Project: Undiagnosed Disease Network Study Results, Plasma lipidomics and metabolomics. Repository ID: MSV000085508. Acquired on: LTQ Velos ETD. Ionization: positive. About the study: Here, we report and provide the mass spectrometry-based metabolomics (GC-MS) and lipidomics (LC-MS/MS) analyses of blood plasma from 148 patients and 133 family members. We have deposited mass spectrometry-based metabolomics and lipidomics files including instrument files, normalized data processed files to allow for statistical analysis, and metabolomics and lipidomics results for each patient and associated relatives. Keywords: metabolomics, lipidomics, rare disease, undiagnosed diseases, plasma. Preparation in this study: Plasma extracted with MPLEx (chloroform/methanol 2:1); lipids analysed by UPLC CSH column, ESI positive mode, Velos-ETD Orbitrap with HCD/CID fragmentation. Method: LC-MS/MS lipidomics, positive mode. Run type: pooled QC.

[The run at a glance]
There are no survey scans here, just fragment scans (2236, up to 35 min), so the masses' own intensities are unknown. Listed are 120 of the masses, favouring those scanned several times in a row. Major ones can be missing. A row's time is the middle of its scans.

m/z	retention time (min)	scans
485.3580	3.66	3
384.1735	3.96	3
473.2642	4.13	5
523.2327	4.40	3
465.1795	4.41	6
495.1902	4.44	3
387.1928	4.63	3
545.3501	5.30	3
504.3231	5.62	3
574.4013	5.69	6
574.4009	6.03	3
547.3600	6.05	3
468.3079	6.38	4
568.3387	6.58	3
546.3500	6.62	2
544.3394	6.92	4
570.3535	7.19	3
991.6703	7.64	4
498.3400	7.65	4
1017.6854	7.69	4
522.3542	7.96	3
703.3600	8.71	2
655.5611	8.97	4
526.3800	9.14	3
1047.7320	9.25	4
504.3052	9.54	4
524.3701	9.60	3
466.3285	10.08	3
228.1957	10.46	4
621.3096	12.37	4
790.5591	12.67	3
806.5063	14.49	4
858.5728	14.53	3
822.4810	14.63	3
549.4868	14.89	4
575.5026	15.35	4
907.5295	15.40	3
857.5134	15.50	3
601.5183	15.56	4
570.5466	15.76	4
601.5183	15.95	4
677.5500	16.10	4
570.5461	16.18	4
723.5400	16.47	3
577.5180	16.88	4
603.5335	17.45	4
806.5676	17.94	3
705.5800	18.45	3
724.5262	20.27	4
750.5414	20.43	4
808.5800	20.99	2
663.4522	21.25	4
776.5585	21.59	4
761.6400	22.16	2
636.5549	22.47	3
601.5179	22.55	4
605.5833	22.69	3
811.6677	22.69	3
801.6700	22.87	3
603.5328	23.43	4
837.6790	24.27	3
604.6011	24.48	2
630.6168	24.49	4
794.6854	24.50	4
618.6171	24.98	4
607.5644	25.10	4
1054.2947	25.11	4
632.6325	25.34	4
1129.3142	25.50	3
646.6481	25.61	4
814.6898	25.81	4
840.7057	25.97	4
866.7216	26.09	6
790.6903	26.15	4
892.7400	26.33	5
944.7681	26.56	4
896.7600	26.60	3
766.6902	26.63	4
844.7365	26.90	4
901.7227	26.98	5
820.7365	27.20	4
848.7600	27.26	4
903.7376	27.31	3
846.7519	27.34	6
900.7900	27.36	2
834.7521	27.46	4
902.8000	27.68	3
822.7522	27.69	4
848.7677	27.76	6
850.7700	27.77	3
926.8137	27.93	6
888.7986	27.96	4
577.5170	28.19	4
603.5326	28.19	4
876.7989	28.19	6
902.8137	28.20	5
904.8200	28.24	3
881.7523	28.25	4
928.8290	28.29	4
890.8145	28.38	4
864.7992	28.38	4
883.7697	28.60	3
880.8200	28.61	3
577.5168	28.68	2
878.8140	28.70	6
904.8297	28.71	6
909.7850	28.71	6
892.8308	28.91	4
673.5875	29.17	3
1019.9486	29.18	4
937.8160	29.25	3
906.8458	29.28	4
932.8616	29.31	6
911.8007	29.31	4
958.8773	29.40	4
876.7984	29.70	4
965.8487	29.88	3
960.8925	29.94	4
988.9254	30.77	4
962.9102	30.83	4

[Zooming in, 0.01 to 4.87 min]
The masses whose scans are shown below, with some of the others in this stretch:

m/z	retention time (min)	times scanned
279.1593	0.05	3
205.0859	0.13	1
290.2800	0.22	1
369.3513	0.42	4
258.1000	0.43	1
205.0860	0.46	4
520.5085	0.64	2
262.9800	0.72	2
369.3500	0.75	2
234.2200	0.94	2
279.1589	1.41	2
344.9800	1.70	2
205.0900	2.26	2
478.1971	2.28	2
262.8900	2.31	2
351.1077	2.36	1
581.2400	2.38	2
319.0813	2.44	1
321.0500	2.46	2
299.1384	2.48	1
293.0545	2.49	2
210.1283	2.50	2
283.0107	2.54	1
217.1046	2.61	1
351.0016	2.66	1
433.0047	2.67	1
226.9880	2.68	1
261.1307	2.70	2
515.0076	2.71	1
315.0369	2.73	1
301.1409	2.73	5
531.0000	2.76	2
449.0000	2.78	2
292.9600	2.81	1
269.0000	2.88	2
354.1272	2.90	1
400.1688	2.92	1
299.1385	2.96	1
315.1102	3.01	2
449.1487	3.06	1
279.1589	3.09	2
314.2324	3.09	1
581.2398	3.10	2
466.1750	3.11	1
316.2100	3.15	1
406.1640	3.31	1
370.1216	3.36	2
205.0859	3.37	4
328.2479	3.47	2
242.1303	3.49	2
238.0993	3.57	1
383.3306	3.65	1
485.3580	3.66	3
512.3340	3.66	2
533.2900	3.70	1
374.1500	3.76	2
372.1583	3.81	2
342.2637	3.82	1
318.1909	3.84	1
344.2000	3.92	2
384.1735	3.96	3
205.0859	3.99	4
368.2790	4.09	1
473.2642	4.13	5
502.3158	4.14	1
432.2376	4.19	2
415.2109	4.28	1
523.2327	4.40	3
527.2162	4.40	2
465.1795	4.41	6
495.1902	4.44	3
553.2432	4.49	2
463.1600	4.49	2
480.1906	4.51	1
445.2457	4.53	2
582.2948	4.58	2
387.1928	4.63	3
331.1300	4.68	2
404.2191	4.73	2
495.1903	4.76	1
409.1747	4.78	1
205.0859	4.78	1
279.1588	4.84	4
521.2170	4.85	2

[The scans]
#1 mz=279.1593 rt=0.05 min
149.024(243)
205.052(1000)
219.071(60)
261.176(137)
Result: Ion formula C16H23O4+; adduct and structure open. A better scan would help confirm this. Some main peaks are unassigned, so the spectrum may be mixed.

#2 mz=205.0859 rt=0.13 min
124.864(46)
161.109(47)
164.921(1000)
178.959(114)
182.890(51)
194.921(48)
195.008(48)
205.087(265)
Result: Reads as inorganic or metal-containing ion. A better scan would help confirm this. Estimated probability 0.78.

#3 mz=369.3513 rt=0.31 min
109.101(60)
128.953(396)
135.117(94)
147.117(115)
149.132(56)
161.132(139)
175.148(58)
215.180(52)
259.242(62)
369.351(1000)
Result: [M+H-H2O]+ of C27H46O; best candidate, uncertain: Cholesterol, CC(C)CCCC(C)C1CCC2C3CC=C4CC(O)CCC4(C)C3CCC12C. Estimated probability 0.59. Class: Steroids and steroid derivatives.
Ranked candidates for C27H46O [M+H-H2O]+:
  Cholesterol, CC(C)CCCC(C)C1CCC2C3CC=C4CC(O)CCC4(C)C3CCC12C 0.59
  not listed 0.41
Annotated peaks:
  m/z 369.351 C27H45+ precursor
  m/z 259.242 C19H31+
  m/z 215.180 C16H23+
  m/z 175.148 C13H19+
  m/z 161.132 C12H17+
  m/z 149.132 C11H17+
  m/z 147.117 C11H15+
  m/z 135.117 C10H15+
  m/z 109.101 C8H13+

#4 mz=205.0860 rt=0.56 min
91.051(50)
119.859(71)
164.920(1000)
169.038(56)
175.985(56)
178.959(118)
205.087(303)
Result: Reads as inorganic or metal-containing ion. A better scan would help confirm this. Estimated probability 0.78.

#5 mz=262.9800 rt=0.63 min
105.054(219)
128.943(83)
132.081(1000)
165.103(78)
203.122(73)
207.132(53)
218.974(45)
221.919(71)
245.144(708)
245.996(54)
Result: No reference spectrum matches. No confident formula.

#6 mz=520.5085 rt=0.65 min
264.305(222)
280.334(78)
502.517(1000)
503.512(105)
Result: Ion formula C34H66NO2+; adduct and structure open. A better scan would help confirm this. Some main peaks are unassigned, so the spectrum may be mixed.

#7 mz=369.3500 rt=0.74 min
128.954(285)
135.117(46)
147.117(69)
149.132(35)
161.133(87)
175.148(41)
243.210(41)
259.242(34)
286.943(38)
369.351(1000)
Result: [M+H-H2O]+ of C27H46O; best candidate, uncertain: Cholesterol, CC(C)CCCC(C)C1CCC2C3CC=C4CC(O)CCC4(C)C3CCC12C. Estimated probability 0.59. Class: Steroids and steroid derivatives.
Ranked candidates for C27H46O [M+H-H2O]+:
  Cholesterol, CC(C)CCCC(C)C1CCC2C3CC=C4CC(O)CCC4(C)C3CCC12C 0.59
  not listed 0.41
Annotated peaks:
  m/z 369.351 C27H45+ precursor
  m/z 259.242 C19H31+
  m/z 243.210 C18H27+
  m/z 175.148 C13H19+
  m/z 161.133 C12H17+
  m/z 149.132 C11H17+
  m/z 147.117 C11H15+
  m/z 135.117 C10H15+

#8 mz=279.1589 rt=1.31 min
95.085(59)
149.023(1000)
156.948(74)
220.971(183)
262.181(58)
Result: C16H23O4+; most likely C16H22O4 as [M+H]+. No structure assigned. Estimated probability 0.94. Class: Benzene and substituted derivatives.
Annotated peaks:
  m/z 149.023 C8H5O3+
  m/z 95.085 C7H11+

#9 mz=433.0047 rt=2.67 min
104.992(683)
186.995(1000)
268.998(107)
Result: Likely salt cluster ion: C10H15O10Na6+. Estimated probability 0.87.

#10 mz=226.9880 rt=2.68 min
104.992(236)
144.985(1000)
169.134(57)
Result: Likely salt cluster ion: C4H7O5Na4+. Estimated probability 0.97.

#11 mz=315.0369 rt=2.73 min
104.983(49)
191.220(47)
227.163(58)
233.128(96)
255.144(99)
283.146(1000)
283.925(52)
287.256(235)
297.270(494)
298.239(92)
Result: Reads as inorganic or metal-containing ion. A better scan would help confirm this. Estimated probability 0.78.

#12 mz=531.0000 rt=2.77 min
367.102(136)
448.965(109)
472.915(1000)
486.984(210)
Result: Reads as inorganic or metal-containing ion. A better scan would help confirm this. Estimated probability 0.78.

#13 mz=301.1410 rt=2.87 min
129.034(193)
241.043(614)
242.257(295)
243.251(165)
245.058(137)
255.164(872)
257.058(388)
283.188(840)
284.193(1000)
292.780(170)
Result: Ion formula probably C16H22NaO4+. A better scan would help confirm this. Some main peaks are unassigned, so the spectrum may be mixed.

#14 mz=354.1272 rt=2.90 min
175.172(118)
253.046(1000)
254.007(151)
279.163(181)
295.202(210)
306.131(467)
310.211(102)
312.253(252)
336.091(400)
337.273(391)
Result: Ion formula probably C19H20N3O2S+. A better scan would help confirm this. Some main peaks are unassigned, so the spectrum may be mixed.

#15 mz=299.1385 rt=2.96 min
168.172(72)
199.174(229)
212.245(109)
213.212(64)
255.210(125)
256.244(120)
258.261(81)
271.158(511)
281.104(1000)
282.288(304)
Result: Ion formula probably C17H19N2O3+.

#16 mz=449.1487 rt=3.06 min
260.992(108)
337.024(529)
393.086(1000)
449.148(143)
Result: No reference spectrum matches. Ranked ion formulas (unconfirmed): C19H31O8P2+, score 0.26. Losses from the precursor: C4H8 to 393.086.

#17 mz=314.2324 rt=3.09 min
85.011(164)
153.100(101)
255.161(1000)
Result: Ion formula probably C17H32NO4+. A better scan would help confirm this.

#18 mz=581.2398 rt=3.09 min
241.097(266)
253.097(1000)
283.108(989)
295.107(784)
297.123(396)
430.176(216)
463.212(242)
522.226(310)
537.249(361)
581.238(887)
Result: C33H33N4O6+; most likely C33H32N4O6 as [M+H]+. No structure assigned. Estimated probability 0.74. Class: Tetrapyrroles and derivatives.
Ranked candidates for C33H32N4O6 [M+H]+:
  C#CC1=C(C)C(=O)NC1=Cc1[nH]c(C=C2N=C(C=C3NC(=O)C(C=C)=C3C)C(C)=C2CCC(=O)O)c(CCC(=O)O)c1C (in silico) 0.07
  C=CC1=C(C)C(=Cc2[nH]c(C=C3NC(=O)C(C=CC(=O)O)=C3C)c(C)c2C=C)N=C1C=C1NC(=O)C(CCC(=O)O)=C1C (in silico) 0.03
  not listed 0.90
Annotated peaks:
  m/z 581.238 C33H33N4O6+ precursor
  m/z 537.249 C32H33N4O4+ (CO2 lost)
  m/z 430.176 C25H24N3O4+
  m/z 297.123 C17H17N2O3+
  m/z 295.107 C17H15N2O3+
  m/z 283.108 C16H15N2O3+
  m/z 253.097 C15H13N2O2+
  m/z 241.097 C14H13N2O2+

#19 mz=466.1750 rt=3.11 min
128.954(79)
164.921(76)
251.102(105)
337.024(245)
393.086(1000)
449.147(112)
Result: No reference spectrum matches. No confident formula.

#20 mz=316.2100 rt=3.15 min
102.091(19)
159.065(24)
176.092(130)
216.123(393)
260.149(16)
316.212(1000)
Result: [M+H]+ of C16H29NO5; best candidate, uncertain: COC(=O)CCC(=O)OCCN1C(C)(C)CC(O)CC1(C)C. Estimated probability 0.64.
Ranked candidates for C16H29NO5 [M+H]+:
  COC(=O)CCC(=O)OCCN1C(C)(C)CC(O)CC1(C)C 0.64
  C=C(CC(=O)OC)OOCCN1C(C)(C)CC(O)CC1(C)C 0.06
  COC(=O)CCC(=O)OCCN1C(C)(C)CCC(O)C1(C)C 0.03
  not listed 0.27
Annotated peaks:
  m/z 316.212 C16H30NO5+ precursor
  m/z 260.149 C12H22NO5+ (C4H8 lost)
  m/z 216.123 C10H18NO4+
  m/z 176.092 C7H14NO4+
  m/z 159.065 C7H11O4+
  m/z 102.091 C5H12NO+

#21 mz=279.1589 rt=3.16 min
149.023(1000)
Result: C16H23O4+; most likely C16H22O4 as [M+H]+. No structure assigned. Estimated probability 0.94. Class: Benzene and substituted derivatives.
Annotated peaks:
  m/z 149.023 C8H5O3+

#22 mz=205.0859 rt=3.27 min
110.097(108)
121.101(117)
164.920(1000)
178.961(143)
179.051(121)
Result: Ion formula probably C12H13O3+. A better scan would help confirm this.

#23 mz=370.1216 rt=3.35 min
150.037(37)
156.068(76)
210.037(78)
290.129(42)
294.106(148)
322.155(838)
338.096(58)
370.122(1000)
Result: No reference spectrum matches. Ranked ion formulas (unconfirmed): C16H21FN3O4S+, score 0.76; C19H20N3O3S+, score 0.24. If right, neutral C16H20FN3O4S, [M+H]+. Assuming C16H21FN3O4S+: fragments: 338.096 C15H17FN3O3S+, 322.155 C16H21FN3O3+, 294.106 C14H17FN3OS+, 290.129 C15H17FN3O2+, 150.037 C8H8NS+.

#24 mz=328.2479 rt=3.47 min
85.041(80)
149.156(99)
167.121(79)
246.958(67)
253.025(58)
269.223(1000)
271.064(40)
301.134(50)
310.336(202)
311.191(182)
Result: Ion formula C18H34NO4+; adduct and structure open. A better scan would help confirm this. Some main peaks are unassigned, so the spectrum may be mixed.

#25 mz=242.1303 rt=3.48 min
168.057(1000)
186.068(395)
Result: Likely threo-Dihydrobupropion, CC(NC(C)(C)C)C(O)c1cccc(Cl)c1 (C13H20ClNO, [M+H]+). Estimated probability 0.74. Class: Benzene and substituted derivatives.
Ranked candidates for C13H20ClNO [M+H]+:
  threo-Dihydrobupropion, CC(NC(C)(C)C)C(O)c1cccc(Cl)c1 0.74
  2-[tert-butyl(methyl)amino]-1-(2-chlorophenyl)ethanol, CN(CC(O)c1ccccc1Cl)C(C)(C)C (in silico) 0.03
  not listed 0.23
Annotated peaks:
  m/z 186.068 C9H13ClNO+ (C4H8 lost)
  m/z 168.057 C9H11ClN+ (C4H10O lost)

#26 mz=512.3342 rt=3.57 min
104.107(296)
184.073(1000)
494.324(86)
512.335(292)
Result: Tentatively the lipid LPC 16:0;O (C24H50NO8P, [M+H]+). Estimated probability 0.99.
Annotated peaks:
  m/z 512.335 C24H51NO8P+ precursor
  m/z 494.324 C24H49NO7P+ (H2O lost)
  m/z 184.073 C5H15NO4P+
  m/z 104.107 C5H14NO+

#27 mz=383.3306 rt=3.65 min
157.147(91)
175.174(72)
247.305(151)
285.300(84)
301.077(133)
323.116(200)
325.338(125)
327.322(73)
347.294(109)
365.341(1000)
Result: Ion formula probably C27H43O+. A better scan would help confirm this. Some main peaks are unassigned, so the spectrum may be mixed.

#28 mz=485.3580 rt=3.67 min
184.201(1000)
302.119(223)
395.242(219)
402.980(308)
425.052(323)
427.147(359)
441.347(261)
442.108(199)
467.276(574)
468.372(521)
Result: Ion formula probably C26H49N2O6+. A better scan would help confirm this. Some main peaks are unassigned, so the spectrum may be mixed.

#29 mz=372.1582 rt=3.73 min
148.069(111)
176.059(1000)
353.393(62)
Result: Ion formula probably C16H26N3O5S+. A better scan would help confirm this.

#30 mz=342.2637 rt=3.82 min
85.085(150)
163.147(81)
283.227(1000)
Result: Ion formula probably C19H36NO4+. Estimated probability 0.83.
Annotated peaks:
  m/z 283.227 C17H31O3+ (C2H5NO lost)
  m/z 163.147 C12H19+

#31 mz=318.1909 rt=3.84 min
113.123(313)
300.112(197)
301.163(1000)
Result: Ion formula probably C15H28NO6+. A better scan would help confirm this. Estimated probability 0.82.
Annotated peaks:
  m/z 301.163 C15H25O6+ (NH3 lost)

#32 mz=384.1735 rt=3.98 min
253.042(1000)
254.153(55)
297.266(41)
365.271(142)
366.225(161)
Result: C21H26N3O2S+; most likely C21H25N3O2S as [M+H]+. No structure assigned. Estimated probability 0.76. Class: Azoles.
Annotated peaks:
  m/z 254.153 C17H20NO+
  m/z 253.042 C14H9N2OS+

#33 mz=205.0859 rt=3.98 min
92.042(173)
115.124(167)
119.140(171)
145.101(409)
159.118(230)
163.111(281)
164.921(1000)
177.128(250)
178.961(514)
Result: Ion formula probably C12H13O3+. A better scan would help confirm this.

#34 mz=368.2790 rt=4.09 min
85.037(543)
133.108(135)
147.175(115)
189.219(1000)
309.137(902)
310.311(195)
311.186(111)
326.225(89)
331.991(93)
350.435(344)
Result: Ion formula probably C21H38NO4+. A better scan would help confirm this. Some main peaks are unassigned, so the spectrum may be mixed.

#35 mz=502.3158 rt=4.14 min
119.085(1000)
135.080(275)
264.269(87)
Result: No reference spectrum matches. Ranked ion formulas (unconfirmed): C29H44NO6+, score 0.83. Assuming C29H44NO6+: assigned product ions: 264.269 C18H34N+, 135.080 C9H11O+, 119.085 C9H11+.

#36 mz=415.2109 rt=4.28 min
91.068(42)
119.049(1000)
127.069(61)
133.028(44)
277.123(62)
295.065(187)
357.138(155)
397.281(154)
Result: Ion formula probably C24H31O6+. Estimated probability 0.53.
Ranked candidates for C24H30O6 [M+H]+:
  Cc1cccc(C(=O)OOC(C)(C)CCC(C)(C)OOC(=O)c2cccc(C)c2)c1 0.15
  not listed 0.85
Annotated peaks:
  m/z 133.028 C8H5O2+
  m/z 119.049 C8H7O+

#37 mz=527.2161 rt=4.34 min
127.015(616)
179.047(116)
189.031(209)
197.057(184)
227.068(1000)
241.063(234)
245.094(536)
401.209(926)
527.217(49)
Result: C22H41O10P2+; most likely C22H40O10P2 as [M+H]+. No structure assigned. Estimated probability 0.81.
Ranked candidates for C22H40O10P2 [M+H]+:
  COP(=O)(OC)OCC(CO)(CO)COP(=O)(OC)Oc1ccc(C(C)(C)C)cc1C(C)(C)C (in silico) 0.14
  not listed 0.86
Annotated peaks:
  m/z 527.217 C22H41O10P2+ precursor
  m/z 401.209 C20H34O6P+
  m/z 245.094 C11H18O4P+
  m/z 241.063 C11H14O4P+
  m/z 227.068 C7H16O6P+
  m/z 197.057 C6H14O5P+
  m/z 189.031 C7H10O4P+
  m/z 179.047 C6H12O4P+
  m/z 127.015 C2H8O4P+

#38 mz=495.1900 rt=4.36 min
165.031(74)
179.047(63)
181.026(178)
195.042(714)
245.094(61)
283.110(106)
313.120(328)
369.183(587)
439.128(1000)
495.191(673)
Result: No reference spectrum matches. Ranked ion formulas (unconfirmed): C21H37O9P2+, score 0.79. If right, neutral C21H36O9P2, [M+H]+. Assuming C21H37O9P2+: assigned product ions: 439.128 C17H29O9P2+, 369.183 C19H30O5P+, 313.120 C15H22O5P+, 283.110 C14H20O4P+, 245.094 C11H18O4P+, 195.042 C6H12O5P+, 181.026 C5H10O5P+, 179.047 C6H12O4P+, 165.031 C5H10O4P+. Losses from the precursor: C4H8 to 439.128.

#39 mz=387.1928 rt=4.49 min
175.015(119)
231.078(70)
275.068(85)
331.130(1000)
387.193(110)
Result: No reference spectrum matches. Ranked ion formulas (unconfirmed): C19H32O6P+, score 0.20. Losses from the precursor: C4H8 to 331.130.

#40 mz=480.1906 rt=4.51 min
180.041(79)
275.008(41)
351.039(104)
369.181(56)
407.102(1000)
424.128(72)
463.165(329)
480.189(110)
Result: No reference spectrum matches. No confident formula. Losses from the precursor: NH3 to 463.165.

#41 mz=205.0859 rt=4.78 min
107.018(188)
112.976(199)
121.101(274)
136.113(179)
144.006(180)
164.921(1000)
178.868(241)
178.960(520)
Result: Reads as inorganic or metal-containing ion. A better scan would help confirm this. Estimated probability 0.78.

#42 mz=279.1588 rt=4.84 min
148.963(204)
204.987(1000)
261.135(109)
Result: Ion formula C16H23O4+; adduct and structure open. A better scan would help confirm this. Some main peaks are unassigned, so the spectrum may be mixed.

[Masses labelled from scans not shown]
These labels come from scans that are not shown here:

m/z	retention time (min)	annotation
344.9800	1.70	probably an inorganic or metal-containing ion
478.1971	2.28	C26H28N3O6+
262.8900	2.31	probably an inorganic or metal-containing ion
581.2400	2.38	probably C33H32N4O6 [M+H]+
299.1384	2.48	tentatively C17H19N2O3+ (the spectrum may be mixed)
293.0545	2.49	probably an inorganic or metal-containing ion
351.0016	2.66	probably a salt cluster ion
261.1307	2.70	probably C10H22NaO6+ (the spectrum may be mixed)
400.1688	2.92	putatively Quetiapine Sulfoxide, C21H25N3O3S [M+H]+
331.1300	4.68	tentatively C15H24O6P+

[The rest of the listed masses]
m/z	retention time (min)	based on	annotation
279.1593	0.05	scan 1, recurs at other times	probably C16H23O4+ (the spectrum may be mixed) (perhaps background, or a peak's tail)
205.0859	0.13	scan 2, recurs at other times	probably an inorganic or metal-containing ion (perhaps background, or a peak's tail)
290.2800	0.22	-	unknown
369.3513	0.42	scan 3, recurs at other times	tentatively Cholesterol, C27H46O [M+H-H2O]+ (perhaps background, or a peak's tail)
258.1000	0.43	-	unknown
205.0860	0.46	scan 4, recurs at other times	probably an inorganic or metal-containing ion (perhaps background, or a peak's tail)
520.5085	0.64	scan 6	probably C34H66NO2+ (the spectrum may be mixed)
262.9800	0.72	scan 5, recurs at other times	unknown (perhaps background, or a peak's tail)
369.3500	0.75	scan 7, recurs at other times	tentatively Cholesterol, C27H46O [M+H-H2O]+ (perhaps background, or a peak's tail)
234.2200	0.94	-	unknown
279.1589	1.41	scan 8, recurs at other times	probably C16H22O4 [M+H]+ (perhaps background, or a peak's tail)
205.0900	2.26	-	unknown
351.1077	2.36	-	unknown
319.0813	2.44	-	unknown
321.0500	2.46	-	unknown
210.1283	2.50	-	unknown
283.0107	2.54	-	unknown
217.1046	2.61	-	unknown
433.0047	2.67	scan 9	probably a salt cluster ion
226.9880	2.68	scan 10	probably a salt cluster ion
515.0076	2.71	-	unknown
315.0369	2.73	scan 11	probably an inorganic or metal-containing ion
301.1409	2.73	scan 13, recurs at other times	tentatively C16H22NaO4+ (the spectrum may be mixed) (perhaps background, or a peak's tail)
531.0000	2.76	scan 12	probably an inorganic or metal-containing ion
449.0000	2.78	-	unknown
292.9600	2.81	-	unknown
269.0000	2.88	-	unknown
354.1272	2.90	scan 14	tentatively C19H20N3O2S+ (the spectrum may be mixed)
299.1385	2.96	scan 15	tentatively C17H19N2O3+
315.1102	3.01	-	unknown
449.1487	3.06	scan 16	unknown
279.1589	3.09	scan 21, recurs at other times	probably C16H22O4 [M+H]+ (perhaps background, or a peak's tail)
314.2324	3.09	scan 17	tentatively C17H32NO4+
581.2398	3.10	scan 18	probably C33H32N4O6 [M+H]+
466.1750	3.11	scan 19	unknown
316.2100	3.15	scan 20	tentatively COC(=O)CCC(=O)OCCN1C(C)(C)CC(O)CC1(C)C, C16H29NO5 [M+H]+, usually a lab contaminant
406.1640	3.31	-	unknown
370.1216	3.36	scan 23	unknown
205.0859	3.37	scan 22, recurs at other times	tentatively C12H13O3+ (perhaps background, or a peak's tail)
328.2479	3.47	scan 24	probably C18H34NO4+ (the spectrum may be mixed)
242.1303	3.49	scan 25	likely threo-Dihydrobupropion, C13H20ClNO [M+H]+
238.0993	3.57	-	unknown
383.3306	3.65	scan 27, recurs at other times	tentatively C27H43O+ (the spectrum may be mixed) (perhaps background, or a peak's tail)
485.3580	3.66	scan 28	tentatively C26H49N2O6+ (the spectrum may be mixed)
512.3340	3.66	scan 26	tentatively LPC 16:0;O, C24H50NO8P [M+H]+
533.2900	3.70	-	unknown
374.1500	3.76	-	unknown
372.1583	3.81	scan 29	tentatively C16H26N3O5S+
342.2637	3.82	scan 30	tentatively C19H36NO4+
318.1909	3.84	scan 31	tentatively C15H28NO6+
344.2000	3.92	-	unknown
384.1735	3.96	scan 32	probably C21H25N3O2S [M+H]+
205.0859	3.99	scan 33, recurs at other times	tentatively C12H13O3+ (perhaps background, or a peak's tail)
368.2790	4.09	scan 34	tentatively C21H38NO4+ (the spectrum may be mixed)
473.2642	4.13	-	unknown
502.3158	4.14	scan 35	unknown
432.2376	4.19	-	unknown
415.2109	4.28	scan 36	tentatively C24H31O6+
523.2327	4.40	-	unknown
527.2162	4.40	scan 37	probably C22H40O10P2 [M+H]+
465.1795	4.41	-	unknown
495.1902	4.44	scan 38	unknown
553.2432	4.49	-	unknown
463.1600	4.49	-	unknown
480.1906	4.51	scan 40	unknown
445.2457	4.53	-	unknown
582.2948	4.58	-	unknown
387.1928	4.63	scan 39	unknown
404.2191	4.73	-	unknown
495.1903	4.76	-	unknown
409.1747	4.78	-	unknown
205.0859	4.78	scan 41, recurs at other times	probably an inorganic or metal-containing ion (perhaps background, or a peak's tail)
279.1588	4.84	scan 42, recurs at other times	probably C16H23O4+ (the spectrum may be mixed) (perhaps background, or a peak's tail)
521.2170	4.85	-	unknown